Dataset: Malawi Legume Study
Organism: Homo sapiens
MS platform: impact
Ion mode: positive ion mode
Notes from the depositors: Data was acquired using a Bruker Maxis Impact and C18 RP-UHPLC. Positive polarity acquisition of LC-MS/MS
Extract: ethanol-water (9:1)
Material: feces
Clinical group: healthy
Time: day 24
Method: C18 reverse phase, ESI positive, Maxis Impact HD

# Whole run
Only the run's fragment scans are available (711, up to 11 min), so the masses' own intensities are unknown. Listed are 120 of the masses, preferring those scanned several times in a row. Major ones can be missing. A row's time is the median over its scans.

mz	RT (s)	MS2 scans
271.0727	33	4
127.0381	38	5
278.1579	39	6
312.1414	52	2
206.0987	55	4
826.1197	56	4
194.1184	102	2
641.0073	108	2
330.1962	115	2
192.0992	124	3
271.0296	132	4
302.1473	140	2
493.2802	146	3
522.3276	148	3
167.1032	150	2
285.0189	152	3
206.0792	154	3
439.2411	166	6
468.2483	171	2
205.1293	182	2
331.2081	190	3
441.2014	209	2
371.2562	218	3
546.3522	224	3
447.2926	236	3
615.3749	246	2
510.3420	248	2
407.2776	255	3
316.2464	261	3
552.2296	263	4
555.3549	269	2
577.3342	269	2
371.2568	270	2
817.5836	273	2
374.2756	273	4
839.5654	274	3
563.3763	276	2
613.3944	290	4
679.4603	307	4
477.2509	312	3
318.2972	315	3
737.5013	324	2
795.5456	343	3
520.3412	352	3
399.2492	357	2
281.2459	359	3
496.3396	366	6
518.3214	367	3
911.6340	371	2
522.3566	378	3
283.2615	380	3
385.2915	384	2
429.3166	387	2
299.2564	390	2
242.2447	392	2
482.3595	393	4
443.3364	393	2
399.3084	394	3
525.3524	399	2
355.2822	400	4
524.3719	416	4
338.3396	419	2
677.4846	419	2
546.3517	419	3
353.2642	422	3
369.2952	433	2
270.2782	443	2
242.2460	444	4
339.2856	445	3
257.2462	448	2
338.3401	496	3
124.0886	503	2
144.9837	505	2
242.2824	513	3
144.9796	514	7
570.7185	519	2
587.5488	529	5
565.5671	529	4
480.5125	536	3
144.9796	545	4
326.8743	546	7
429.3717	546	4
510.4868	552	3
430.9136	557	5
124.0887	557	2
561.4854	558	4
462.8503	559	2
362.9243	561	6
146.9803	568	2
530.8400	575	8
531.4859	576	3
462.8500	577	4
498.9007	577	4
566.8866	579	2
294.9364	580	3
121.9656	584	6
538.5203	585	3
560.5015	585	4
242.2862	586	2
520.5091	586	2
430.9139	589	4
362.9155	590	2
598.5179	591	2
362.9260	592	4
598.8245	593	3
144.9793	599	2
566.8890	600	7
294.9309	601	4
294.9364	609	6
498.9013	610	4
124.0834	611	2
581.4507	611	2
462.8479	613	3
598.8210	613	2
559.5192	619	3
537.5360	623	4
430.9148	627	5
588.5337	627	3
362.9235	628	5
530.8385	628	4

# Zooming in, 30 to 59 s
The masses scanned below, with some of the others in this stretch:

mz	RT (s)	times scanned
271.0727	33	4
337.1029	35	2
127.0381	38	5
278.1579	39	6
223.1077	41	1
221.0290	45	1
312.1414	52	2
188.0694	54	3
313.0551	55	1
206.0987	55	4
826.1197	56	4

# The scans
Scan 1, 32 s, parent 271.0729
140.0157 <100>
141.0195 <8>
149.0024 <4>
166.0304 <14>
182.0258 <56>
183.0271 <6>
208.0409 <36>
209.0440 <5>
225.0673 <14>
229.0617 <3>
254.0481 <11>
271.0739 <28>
Likely 3-(Cystein-S-yl)paracetamol, CC(=O)Nc1ccc(O)c(SCC(N)C(=O)O)c1 (C11H14N2O4S, [M+H]+). Class: Carboxylic acids and derivatives.
Peak assignments:
140.0157 = C6H6NOS+
182.0258 = C8H8NO2S+ (loss of C3H7NO2)
254.0481 = C11H12NO4S+ (loss of NH3)
271.0739 = C11H15N2O4S+ (precursor)
Structure candidates for C11H14N2O4S [M+H]+, most likely first:
3-(Cystein-S-yl)paracetamol, CC(=O)Nc1ccc(O)c(SCC(N)C(=O)O)c1, p=76%
something else, p=24%

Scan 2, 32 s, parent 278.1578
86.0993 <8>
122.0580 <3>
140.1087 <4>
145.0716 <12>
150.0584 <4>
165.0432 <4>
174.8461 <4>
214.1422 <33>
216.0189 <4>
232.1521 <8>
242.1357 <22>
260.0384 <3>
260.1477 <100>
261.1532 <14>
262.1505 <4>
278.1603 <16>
Tentative composition C12H24NO6+. A better scan would help confirm this.
Peak assignments:
214.1422 = C11H20NO3+ (loss of CH2O2 + H2O)
260.1477 = C12H22NO5+ (loss of H2O)
278.1603 = C12H24NO6+ (precursor)

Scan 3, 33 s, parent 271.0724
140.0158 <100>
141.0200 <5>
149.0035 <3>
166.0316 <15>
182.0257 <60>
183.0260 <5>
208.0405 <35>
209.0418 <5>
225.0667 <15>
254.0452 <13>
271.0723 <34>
Likely 3-(Cystein-S-yl)paracetamol, CC(=O)Nc1ccc(O)c(SCC(N)C(=O)O)c1 (C11H14N2O4S, [M+H]+). Class: Carboxylic acids and derivatives.
Peak assignments:
140.0158 = C6H6NOS+
166.0316 = C8H8NOS+
182.0257 = C8H8NO2S+ (loss of C3H7NO2)
271.0723 = C11H15N2O4S+ (precursor)
Structure candidates for C11H14N2O4S [M+H]+, most likely first:
3-(Cystein-S-yl)paracetamol, CC(=O)Nc1ccc(O)c(SCC(N)C(=O)O)c1, p=76%
something else, p=24%

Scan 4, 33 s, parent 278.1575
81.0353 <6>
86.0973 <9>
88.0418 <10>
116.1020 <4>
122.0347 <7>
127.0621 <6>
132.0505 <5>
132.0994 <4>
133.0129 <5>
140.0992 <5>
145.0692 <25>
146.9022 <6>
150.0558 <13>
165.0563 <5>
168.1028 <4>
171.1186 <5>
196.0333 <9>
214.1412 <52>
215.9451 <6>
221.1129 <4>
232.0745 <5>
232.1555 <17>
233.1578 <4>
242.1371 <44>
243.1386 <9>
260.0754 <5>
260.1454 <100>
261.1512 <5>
Tentative composition C12H24NO6+. A better scan would help confirm this.

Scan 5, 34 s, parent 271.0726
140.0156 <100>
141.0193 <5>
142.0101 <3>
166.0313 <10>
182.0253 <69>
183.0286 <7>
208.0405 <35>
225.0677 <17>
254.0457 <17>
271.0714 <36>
Composition C11H15N2O4S+; not identified further. A better scan would help confirm this.

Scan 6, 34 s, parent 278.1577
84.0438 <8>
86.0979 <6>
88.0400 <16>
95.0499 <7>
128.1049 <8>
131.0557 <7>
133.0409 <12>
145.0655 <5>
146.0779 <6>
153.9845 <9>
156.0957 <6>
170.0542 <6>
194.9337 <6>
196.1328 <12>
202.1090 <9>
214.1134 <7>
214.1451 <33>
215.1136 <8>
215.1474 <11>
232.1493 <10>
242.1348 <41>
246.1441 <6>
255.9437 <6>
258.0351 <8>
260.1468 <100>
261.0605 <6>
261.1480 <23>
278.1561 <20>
Composition C12H24NO6+; not identified further. A better scan would help confirm this.

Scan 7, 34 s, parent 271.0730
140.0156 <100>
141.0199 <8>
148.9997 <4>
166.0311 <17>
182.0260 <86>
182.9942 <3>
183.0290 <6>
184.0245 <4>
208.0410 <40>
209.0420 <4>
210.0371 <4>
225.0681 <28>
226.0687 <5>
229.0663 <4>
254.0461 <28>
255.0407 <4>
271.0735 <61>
Likely 3-(Cystein-S-yl)paracetamol, CC(=O)Nc1ccc(O)c(SCC(N)C(=O)O)c1 (C11H14N2O4S, [M+H]+). Class: Carboxylic acids and derivatives.
Peak assignments:
140.0156 = C6H6NOS+
166.0311 = C8H8NOS+
182.0260 = C8H8NO2S+ (loss of C3H7NO2)
225.0681 = C10H13N2O2S+ (loss of CH2O2)
271.0735 = C11H15N2O4S+ (precursor)
Structure candidates for C11H14N2O4S [M+H]+, most likely first:
3-(Cystein-S-yl)paracetamol, CC(=O)Nc1ccc(O)c(SCC(N)C(=O)O)c1, p=75%
something else, p=25%

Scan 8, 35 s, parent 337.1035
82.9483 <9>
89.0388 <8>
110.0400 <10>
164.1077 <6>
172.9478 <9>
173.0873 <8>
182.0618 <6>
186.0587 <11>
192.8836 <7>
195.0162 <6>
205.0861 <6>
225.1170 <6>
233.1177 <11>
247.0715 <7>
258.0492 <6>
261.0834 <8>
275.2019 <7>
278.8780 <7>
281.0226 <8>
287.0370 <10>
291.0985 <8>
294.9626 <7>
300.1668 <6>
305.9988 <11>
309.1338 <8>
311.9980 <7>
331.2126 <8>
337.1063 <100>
Tentative composition C18H18NaO5+. Another ion of the same compound would help confirm this.

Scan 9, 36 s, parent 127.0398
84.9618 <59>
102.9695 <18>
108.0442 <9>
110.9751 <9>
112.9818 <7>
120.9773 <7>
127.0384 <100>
Reads as inorganic or metal-containing ion.

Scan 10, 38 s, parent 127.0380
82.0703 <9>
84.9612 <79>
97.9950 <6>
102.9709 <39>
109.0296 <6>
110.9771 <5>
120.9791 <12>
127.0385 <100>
Reads as inorganic or metal-containing ion.

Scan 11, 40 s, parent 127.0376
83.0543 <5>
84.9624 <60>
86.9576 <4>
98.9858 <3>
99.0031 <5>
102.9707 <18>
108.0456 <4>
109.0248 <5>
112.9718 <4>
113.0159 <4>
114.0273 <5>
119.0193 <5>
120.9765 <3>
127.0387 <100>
Reads as inorganic or metal-containing ion. A better scan would help confirm this.

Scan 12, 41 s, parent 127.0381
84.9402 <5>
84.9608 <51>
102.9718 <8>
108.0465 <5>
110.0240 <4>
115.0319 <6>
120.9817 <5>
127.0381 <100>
Reads as inorganic or metal-containing ion.

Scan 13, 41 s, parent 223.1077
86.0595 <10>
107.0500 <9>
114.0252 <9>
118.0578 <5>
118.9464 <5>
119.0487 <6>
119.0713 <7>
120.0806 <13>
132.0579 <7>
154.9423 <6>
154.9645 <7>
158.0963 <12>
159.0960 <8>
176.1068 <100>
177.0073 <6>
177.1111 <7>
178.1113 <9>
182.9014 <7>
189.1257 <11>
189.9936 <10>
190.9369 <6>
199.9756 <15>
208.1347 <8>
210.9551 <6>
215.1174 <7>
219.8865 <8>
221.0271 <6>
C11H15N2O3+; most likely C11H14N2O3 as [M+H]+. No structure assigned.

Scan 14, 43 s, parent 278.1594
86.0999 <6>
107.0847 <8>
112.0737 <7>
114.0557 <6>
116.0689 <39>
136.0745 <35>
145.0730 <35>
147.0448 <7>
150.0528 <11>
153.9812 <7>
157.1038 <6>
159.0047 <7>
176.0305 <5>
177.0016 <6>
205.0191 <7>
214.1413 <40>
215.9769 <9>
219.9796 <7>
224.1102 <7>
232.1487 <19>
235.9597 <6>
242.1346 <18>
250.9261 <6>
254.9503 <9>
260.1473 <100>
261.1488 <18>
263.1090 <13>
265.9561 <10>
C12H24NO6+; most likely C12H23NO6 as [M+H]+. No structure assigned. A better scan would help confirm this.
Peak assignments:
107.0847 = C8H11+
114.0557 = C5H8NO2+
136.0745 = C8H10NO+
147.0448 = C9H7O2+
260.1473 = C12H22NO5+ (loss of H2O)

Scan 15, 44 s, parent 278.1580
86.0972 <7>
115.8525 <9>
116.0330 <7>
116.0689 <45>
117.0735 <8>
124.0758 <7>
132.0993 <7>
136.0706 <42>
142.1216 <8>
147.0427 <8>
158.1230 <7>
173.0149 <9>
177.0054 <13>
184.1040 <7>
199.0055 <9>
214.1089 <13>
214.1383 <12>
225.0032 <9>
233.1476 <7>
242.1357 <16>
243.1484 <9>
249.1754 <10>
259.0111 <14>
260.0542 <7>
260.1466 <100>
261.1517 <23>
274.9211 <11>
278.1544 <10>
Tentative composition C12H24NO6+. A better scan would help confirm this.

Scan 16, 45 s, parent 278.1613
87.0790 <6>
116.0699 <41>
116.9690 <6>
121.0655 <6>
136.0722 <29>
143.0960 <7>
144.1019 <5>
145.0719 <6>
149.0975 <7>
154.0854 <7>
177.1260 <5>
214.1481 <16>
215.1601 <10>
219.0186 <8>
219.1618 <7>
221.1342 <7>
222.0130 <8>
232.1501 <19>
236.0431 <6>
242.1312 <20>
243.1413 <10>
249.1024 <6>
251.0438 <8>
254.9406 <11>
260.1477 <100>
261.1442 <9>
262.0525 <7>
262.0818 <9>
C12H24NO6+; most likely C12H23NO6 as [M+H]+. No structure assigned. A better scan would help confirm this.
Peak assignments:
116.0699 = C5H10NO2+
121.0655 = C8H9O+
144.1019 = C7H14NO2+
260.1477 = C12H22NO5+ (loss of H2O)

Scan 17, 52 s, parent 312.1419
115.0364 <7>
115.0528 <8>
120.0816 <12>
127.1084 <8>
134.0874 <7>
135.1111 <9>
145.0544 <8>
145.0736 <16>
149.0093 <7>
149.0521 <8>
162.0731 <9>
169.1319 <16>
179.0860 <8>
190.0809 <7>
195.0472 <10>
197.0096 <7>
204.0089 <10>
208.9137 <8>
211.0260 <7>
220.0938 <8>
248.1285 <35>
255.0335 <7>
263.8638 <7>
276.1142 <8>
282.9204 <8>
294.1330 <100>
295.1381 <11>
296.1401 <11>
C15H22NO6+; most likely C15H21NO6 as [M+H]+. No structure assigned. A better scan would help confirm this.
Peak assignments:
120.0816 = C8H10N+
149.0093 = C4H5O6+
179.0860 = C14H11+
197.0096 = C8H5O6+
248.1285 = C14H18NO3+ (loss of CH2O2 + H2O)
294.1330 = C15H20NO5+ (loss of H2O)
Structure candidates for C15H21NO6 [M+H]+, most likely first:
CC1OC(O)(CNC(Cc2ccccc2)C(=O)O)C(O)C1O (in silico), p=10%
something else, p=90%

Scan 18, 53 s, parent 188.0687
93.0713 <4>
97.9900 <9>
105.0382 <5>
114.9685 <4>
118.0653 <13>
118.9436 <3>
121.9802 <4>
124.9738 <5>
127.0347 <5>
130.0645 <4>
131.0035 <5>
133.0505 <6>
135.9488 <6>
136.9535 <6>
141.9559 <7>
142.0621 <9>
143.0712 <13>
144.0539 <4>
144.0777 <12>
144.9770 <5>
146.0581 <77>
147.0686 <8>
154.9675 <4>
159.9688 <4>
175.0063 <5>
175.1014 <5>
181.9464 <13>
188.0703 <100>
Precursor loses C2H2O to 146.0581, CO2 to 144.0777, CH2O2 to 142.0621. By mass alone: 118.0653 C8H8N+. Formula: undetermined. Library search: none.

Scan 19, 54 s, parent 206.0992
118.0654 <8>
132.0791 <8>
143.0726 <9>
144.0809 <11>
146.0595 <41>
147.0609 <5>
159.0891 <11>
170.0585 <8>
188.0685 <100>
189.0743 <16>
By mass alone: 144.0809 C10H10N+, 118.0654 C8H8N+. Formula: undetermined. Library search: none.

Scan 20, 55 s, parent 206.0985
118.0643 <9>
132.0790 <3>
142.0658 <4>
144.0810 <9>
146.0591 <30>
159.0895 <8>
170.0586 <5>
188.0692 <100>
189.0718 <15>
Tentative composition C15H12N+. Possibly formed in the source. Some main peaks are unassigned, so the spectrum may be mixed.

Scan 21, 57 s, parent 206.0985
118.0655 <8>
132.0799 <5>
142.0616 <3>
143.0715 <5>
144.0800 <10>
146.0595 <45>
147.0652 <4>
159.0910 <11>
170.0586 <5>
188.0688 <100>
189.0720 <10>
Tentative composition C15H12N+. Possibly formed in the source. Some main peaks are unassigned, so the spectrum may be mixed.

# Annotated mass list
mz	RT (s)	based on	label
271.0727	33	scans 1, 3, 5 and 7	likely 3-(Cystein-S-yl)paracetamol, C11H14N2O4S [M+H]+
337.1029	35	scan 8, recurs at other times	tentatively C18H18NaO5+ (perhaps background, or a peak's tail)
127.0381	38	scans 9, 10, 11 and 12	probably an inorganic or metal-containing ion
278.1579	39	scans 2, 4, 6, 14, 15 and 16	probably C12H23NO6 [M+H]+
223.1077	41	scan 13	probably C11H14N2O3 [M+H]+
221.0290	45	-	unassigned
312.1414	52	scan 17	probably C15H21NO6 [M+H]+
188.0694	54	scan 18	unassigned
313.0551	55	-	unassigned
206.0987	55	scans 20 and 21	tentatively C15H12N+ (the spectrum may be mixed)
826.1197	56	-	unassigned